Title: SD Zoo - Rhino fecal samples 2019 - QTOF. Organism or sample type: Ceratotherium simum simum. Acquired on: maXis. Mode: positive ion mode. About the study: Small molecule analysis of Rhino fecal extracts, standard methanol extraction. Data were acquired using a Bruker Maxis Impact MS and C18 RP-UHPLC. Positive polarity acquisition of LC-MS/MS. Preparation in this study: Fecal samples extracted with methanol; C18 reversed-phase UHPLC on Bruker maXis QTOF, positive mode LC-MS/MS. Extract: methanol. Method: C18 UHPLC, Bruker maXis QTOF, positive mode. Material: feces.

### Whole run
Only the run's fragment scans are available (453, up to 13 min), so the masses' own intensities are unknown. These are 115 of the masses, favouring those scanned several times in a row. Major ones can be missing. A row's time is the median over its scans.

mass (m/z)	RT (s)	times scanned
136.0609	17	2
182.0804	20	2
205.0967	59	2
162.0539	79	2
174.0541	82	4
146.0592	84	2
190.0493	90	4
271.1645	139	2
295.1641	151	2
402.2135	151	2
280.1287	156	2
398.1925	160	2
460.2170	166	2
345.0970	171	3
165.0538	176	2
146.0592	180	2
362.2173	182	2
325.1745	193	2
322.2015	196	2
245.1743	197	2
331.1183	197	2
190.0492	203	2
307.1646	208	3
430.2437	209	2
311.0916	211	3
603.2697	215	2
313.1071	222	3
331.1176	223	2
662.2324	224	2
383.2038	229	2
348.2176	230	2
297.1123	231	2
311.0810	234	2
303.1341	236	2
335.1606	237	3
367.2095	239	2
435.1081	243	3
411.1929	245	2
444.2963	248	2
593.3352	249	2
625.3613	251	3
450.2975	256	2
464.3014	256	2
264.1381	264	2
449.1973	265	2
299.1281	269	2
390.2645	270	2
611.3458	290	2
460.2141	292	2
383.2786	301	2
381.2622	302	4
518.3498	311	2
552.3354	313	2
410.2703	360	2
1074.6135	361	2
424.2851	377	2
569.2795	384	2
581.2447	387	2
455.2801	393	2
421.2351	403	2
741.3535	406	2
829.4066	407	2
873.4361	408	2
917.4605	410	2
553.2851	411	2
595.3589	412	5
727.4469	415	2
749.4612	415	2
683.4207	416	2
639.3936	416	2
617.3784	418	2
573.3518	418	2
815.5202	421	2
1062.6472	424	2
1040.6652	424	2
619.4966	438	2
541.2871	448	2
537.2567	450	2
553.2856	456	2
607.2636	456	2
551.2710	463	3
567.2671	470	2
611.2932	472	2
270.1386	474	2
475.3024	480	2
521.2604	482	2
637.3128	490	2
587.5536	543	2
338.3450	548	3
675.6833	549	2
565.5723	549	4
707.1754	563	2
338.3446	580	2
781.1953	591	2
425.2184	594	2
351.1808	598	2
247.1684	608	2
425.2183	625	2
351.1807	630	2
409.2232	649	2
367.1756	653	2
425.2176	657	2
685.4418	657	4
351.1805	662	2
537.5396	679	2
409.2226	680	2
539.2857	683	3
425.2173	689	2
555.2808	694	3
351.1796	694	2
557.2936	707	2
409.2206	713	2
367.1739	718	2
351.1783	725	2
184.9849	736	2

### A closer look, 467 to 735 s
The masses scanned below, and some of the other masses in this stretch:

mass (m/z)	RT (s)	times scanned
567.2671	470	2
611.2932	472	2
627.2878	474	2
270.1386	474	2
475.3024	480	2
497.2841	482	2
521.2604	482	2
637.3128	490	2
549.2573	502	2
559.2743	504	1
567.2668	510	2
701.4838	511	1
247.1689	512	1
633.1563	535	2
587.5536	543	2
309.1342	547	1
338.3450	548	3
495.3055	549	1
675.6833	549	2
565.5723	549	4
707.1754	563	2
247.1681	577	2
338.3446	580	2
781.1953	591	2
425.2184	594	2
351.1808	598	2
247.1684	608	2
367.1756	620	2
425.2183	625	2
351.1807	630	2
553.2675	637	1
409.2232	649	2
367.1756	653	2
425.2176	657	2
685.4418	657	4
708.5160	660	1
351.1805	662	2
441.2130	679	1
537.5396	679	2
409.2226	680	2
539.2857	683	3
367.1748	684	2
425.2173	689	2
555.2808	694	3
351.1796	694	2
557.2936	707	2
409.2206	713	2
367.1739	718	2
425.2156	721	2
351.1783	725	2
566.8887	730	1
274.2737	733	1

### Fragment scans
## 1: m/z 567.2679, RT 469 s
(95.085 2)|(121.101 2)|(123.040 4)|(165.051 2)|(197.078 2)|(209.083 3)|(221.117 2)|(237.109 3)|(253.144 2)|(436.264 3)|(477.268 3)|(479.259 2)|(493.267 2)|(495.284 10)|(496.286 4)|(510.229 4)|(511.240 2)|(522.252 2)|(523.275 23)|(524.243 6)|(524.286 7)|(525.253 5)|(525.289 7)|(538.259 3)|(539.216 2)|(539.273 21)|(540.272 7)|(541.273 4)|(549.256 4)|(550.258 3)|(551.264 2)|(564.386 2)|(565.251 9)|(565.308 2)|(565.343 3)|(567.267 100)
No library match. Tentative formulas, best first: C27H45NaO9P+, score 0.47; C31H39N2O8+, score 0.46. Precursor loses H2O to 549.256, CO to 539.273, C2H2O to 525.253, CO2 to 523.275. By mass alone: 121.101 C9H13+.

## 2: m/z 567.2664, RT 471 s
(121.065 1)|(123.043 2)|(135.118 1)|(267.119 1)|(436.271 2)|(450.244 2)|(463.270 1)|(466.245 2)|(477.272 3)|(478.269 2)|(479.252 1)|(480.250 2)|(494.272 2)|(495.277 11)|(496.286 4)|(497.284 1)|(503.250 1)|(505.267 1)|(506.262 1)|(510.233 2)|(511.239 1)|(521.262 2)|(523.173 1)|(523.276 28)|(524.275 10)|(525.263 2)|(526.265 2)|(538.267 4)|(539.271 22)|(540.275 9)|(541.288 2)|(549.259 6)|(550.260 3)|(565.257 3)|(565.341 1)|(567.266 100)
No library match. Tentative formulas, best first: C31H39N2O8+, score 0.45. Precursor loses CO to 539.271, CO2 to 523.276.

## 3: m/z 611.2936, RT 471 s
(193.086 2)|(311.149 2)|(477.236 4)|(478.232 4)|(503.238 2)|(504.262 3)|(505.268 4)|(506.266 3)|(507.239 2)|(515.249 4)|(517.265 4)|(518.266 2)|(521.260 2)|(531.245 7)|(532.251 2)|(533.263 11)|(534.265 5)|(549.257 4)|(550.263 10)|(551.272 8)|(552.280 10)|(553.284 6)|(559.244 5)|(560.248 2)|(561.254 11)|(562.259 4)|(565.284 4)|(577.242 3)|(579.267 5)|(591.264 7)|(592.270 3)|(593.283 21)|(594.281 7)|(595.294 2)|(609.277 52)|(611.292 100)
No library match. Tentative formulas, best first: C33H43N2O9+, score 0.18. Precursor loses H2O to 593.283, C2H4O2 to 551.272.

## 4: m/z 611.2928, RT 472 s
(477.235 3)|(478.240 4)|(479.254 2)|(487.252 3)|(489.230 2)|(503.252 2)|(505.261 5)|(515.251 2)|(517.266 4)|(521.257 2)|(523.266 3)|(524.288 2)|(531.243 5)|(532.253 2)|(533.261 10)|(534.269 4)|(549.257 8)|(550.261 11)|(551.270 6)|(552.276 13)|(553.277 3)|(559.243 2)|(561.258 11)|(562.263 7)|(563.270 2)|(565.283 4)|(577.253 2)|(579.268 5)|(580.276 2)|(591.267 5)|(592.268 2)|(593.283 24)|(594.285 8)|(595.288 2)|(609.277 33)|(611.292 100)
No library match. Tentative formulas, best first: C33H43N2O9+, score 0.21. Precursor loses H2O to 593.283, CH4O to 579.268, CH2O2 to 565.283, C2H4O2 to 551.270.

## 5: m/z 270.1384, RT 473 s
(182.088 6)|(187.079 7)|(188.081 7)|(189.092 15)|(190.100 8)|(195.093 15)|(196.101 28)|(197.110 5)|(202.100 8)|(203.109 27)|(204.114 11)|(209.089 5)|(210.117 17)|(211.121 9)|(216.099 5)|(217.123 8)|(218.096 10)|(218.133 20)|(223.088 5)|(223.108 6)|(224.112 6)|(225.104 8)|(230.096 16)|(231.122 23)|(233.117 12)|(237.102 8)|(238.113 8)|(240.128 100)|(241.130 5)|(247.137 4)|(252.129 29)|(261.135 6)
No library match. No formula scored well. Precursor loses H2O to 252.129, CH2O to 240.128, C2H4O2 to 210.117.

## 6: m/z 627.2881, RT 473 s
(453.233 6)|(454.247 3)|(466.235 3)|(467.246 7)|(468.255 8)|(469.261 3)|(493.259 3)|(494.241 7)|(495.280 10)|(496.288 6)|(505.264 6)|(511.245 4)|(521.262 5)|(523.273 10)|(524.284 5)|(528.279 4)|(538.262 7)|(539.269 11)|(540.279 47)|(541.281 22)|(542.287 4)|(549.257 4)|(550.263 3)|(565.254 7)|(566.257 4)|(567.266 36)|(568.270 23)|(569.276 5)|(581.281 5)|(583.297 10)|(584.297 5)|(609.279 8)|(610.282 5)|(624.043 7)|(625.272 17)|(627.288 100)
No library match. Tentative formulas, best first: C33H43N2O10+, score 0.35. Precursor loses H2O to 609.279, CO2 to 583.297, CH2O2 to 581.281, C2H4O2 to 567.266.

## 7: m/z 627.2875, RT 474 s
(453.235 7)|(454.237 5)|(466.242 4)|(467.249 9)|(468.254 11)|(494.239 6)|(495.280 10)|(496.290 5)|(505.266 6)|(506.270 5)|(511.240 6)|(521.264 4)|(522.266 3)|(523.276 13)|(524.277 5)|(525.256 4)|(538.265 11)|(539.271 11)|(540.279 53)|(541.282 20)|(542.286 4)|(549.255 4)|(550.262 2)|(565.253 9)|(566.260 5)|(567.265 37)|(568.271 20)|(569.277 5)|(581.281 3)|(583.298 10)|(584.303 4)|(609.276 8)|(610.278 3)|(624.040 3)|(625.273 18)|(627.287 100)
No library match. Tentative formulas, best first: C33H43N2O10+, score 0.29. Precursor loses H2O to 609.276, CO2 to 583.298, C2H4O2 to 567.265.

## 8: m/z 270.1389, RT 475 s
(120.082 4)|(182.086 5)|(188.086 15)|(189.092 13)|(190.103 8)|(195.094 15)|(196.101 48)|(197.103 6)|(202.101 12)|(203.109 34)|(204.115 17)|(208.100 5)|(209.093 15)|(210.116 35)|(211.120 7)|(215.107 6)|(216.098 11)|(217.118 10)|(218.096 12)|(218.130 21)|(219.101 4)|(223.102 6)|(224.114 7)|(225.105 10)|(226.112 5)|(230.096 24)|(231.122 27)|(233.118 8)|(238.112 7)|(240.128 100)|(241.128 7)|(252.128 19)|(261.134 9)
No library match. No formula scored well. Precursor loses H2O to 252.128, CH2O to 240.128, C2H4O2 to 210.116.

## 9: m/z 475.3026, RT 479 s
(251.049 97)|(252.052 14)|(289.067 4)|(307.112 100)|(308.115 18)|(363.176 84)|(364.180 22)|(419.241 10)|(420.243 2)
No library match. Tentative formulas, best first: C26H44NaO6+, score 0.14.

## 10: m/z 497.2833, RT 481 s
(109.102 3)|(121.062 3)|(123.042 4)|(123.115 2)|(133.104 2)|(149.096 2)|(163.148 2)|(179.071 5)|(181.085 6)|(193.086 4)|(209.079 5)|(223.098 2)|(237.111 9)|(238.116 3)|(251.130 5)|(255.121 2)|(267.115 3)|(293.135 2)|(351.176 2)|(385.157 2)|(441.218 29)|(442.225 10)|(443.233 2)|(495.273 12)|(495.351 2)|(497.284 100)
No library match. No formula scored well. Precursor loses C4H8 to 441.218. By mass alone: 163.148 C12H19+, 109.102 C8H13+.

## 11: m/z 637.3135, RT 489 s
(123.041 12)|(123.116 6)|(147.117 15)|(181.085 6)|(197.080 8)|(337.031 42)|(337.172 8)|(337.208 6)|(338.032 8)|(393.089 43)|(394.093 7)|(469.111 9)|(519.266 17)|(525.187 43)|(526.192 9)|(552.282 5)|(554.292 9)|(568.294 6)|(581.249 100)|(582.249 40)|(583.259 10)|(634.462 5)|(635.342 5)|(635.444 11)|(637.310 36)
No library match. No formula scored well. Precursor loses C4H8 to 581.249. By mass alone: 123.116 C9H15+.

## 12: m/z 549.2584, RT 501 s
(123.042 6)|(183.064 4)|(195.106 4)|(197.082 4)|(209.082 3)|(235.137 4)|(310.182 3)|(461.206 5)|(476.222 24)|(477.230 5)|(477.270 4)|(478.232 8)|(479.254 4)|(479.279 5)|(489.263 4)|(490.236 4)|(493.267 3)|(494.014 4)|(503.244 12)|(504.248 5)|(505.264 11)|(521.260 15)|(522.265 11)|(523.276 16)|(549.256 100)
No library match. No formula scored well. Precursor loses CO to 521.260, CO2 to 505.264.

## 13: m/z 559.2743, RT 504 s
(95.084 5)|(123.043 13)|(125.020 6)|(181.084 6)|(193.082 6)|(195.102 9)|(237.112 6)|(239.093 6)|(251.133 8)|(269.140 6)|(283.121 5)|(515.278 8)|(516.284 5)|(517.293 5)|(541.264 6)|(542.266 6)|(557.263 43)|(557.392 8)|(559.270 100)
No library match. Tentative formulas, best first: C28H39N4O8+, score 0.14. Precursor loses H2O to 541.264, CO2 to 515.278.

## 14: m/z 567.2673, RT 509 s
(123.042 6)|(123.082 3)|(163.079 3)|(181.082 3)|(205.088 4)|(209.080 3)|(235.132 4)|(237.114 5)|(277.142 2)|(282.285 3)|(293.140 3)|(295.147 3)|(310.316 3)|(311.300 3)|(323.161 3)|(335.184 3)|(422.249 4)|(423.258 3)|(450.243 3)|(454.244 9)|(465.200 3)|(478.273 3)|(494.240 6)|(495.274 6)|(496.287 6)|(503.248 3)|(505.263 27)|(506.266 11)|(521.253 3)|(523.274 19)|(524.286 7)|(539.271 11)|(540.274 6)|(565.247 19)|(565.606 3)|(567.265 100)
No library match. No formula scored well. Precursor loses CO to 539.271, CO2 to 523.274, CH2O2 + H2O to 503.248.

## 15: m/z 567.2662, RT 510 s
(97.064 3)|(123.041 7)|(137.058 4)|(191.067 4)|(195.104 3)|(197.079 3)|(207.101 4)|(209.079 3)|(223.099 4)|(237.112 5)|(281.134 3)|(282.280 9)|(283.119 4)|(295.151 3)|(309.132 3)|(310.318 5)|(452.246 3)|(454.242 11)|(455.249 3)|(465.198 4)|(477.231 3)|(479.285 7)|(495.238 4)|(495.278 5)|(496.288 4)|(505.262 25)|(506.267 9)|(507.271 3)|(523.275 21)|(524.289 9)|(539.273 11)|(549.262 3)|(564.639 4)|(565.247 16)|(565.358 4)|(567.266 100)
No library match. No formula scored well. Precursor loses CO to 539.273, CO2 to 523.275.

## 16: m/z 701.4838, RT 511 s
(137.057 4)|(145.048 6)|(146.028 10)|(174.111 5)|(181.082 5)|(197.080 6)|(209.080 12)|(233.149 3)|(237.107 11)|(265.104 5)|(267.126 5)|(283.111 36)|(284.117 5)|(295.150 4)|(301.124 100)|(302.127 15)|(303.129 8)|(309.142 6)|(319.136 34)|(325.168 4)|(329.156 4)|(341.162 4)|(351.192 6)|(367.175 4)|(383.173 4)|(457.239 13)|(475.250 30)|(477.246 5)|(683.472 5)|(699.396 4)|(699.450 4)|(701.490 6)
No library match. Tentative formulas, best first: C37H70N2O8P+, score 0.33.

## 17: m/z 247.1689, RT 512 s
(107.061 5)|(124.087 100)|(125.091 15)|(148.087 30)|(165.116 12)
Best ion formula, uncertain: C12H19N6+.
Peak formulas, by exact mass: 107.061 C6H7N2+; 124.087 C6H10N3+; 148.087 C8H10N3+

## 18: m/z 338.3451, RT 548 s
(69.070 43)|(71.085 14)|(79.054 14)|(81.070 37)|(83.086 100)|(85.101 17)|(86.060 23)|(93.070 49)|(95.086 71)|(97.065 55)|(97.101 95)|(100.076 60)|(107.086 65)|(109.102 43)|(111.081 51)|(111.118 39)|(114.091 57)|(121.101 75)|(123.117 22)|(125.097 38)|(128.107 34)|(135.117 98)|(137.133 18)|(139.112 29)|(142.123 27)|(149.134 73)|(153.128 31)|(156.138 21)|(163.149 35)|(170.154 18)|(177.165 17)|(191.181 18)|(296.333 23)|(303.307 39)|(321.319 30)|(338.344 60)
A weak lead: FA 22:1 amide, C22H43NO, [M+H]+.
Peak formulas, by exact mass: 69.070 C5H9+; 71.085 C5H11+; 79.054 C6H7+; 81.070 C6H9+; 83.086 C6H11+; 85.101 C6H13+; 86.060 C4H8NO+; 93.070 C7H9+; 95.086 C7H11+; 97.065 C6H9O+; 97.101 C7H13+; 100.076 C5H10NO+; 107.086 C8H11+; 109.102 C8H13+; 111.081 C7H11O+; 111.118 C8H15+; 114.091 C6H12NO+; 121.101 C9H13+; 123.117 C9H15+; 125.097 C8H13O+; 128.107 C7H14NO+; 135.117 C10H15+; 137.133 C10H17+; 139.112 C9H15O+; 142.123 C8H16NO+; 153.128 C10H17O+; 156.138 C9H18NO+; 170.154 C10H20NO+

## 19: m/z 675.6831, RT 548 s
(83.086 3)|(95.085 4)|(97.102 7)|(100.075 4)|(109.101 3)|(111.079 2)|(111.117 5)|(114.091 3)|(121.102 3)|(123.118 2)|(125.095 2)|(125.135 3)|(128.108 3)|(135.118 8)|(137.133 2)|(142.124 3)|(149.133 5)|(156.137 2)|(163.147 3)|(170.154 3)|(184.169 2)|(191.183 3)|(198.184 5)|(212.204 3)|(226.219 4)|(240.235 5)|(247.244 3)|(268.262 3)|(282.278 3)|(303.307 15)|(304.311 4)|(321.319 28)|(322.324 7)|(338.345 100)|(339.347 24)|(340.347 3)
Elutes with scan 18, and the two masses fit one molecule, C22H43NO, as [M+H]+ there and [2M+H]+ here. From this scan alone: Possibly a dimer of the ion at 338.345. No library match. No formula scored well. By mass alone: 149.133 C11H17+, 97.102 C7H13+.

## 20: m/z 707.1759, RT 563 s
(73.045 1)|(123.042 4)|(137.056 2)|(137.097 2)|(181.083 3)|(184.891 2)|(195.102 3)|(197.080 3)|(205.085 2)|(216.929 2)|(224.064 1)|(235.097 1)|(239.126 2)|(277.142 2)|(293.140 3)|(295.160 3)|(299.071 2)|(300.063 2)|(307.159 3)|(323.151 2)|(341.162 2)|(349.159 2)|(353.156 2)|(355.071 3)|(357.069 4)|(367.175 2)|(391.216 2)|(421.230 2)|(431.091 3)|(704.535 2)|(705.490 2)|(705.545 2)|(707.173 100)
Best ion formula, uncertain: C30H36NaO18+.
Peak formulas, by exact mass: 137.056 C6H10NaO2+; 137.097 C9H13O+; 195.102 C11H15O3+; 197.080 C10H13O4+; 205.085 C12H13O3+; 235.097 C13H15O4+; 293.140 C16H21O5+; 367.175 C19H27O7+; 707.173 precursor

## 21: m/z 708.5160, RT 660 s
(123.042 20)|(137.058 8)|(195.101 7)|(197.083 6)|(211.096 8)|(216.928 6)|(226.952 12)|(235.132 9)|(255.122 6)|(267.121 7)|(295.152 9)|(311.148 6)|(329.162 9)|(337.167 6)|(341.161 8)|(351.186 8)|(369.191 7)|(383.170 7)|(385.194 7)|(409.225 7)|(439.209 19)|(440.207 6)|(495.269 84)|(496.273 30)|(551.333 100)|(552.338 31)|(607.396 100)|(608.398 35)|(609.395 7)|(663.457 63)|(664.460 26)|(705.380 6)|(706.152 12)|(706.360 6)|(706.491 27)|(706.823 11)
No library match. Tentative formulas, best first: C37H75NO9P+, score 0.21. Precursor loses C2H7N to 663.457.

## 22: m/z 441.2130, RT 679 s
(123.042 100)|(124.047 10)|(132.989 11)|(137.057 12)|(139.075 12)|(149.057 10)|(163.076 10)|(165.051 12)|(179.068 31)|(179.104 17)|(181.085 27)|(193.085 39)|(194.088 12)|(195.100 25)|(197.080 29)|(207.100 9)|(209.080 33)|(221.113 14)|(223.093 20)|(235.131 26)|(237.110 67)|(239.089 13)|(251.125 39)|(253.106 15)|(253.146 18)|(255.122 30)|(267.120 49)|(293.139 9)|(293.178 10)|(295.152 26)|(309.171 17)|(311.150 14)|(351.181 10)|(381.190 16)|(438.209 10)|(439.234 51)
Best ion formula, uncertain: C20H34NaO9+. This scan alone may not settle the call.
Peak formulas, by exact mass: 139.075 C8H11O2+; 163.076 C10H11O2+; 165.051 C7H10NaO3+; 181.085 C10H13O3+; 193.085 C11H13O3+; 195.100 C11H15O3+; 197.080 C10H13O4+; 207.100 C12H15O3+; 209.080 C11H13O4+; 253.106 C13H17O5+; 311.150 C16H23O6+; 351.181 C19H27O6+

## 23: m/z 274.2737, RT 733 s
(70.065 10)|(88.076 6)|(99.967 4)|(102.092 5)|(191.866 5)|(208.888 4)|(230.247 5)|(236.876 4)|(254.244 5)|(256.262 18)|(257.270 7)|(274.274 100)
The ion is C16H36NO2+.
Peak formulas, by exact mass: 70.065 C4H8N+; 88.076 C4H10NO+; 102.092 C5H12NO+; 230.247 C14H32NO+; 256.262 C16H34NO+; 274.274 precursor

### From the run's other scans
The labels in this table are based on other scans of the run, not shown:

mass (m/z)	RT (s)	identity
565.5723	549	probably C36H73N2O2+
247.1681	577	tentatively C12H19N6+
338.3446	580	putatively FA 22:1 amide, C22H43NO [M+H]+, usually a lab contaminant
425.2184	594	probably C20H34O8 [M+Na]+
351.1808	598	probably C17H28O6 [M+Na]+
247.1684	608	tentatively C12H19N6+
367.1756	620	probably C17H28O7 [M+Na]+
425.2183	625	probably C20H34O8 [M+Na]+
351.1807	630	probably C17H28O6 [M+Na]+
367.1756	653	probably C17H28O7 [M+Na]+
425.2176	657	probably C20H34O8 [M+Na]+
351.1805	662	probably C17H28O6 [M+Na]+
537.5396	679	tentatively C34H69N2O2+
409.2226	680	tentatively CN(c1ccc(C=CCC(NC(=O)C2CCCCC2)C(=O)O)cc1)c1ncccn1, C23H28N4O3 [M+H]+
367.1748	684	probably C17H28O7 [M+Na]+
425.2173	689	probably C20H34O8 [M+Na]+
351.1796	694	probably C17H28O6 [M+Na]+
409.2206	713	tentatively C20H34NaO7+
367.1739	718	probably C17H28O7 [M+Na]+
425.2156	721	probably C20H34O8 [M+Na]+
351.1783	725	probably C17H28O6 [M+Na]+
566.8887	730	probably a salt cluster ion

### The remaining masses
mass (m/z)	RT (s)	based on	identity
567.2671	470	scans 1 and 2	not assigned
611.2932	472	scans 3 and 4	not assigned
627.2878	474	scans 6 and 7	not assigned
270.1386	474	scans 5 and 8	not assigned
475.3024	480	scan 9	not assigned
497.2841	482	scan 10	not assigned
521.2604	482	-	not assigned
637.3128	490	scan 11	not assigned
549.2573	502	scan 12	not assigned
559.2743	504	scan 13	not assigned
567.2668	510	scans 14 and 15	not assigned
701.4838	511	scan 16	not assigned
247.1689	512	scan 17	tentatively C12H19N6+
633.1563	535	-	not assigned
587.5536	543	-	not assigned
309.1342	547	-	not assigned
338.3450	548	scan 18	tentatively FA 22:1 amide, C22H43NO [M+H]+, usually a lab contaminant
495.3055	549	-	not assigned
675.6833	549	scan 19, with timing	probably [2M+H]+ of the molecule that gives 338.3450 (tentatively FA 22:1 amide), usually a lab contaminant
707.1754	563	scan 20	tentatively C30H36NaO18+
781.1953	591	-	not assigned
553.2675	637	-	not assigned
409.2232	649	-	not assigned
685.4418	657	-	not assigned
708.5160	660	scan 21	not assigned
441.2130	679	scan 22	tentatively C20H34NaO9+
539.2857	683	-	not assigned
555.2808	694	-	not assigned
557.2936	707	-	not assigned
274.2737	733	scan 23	C16H36NO2+

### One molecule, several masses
- At 548 s, 2 masses probably come from one molecule, tentatively FA 22:1 amide (C22H43NO), usually a lab contaminant: 338.3450 [M+H]+ and 675.6833 [2M+H]+.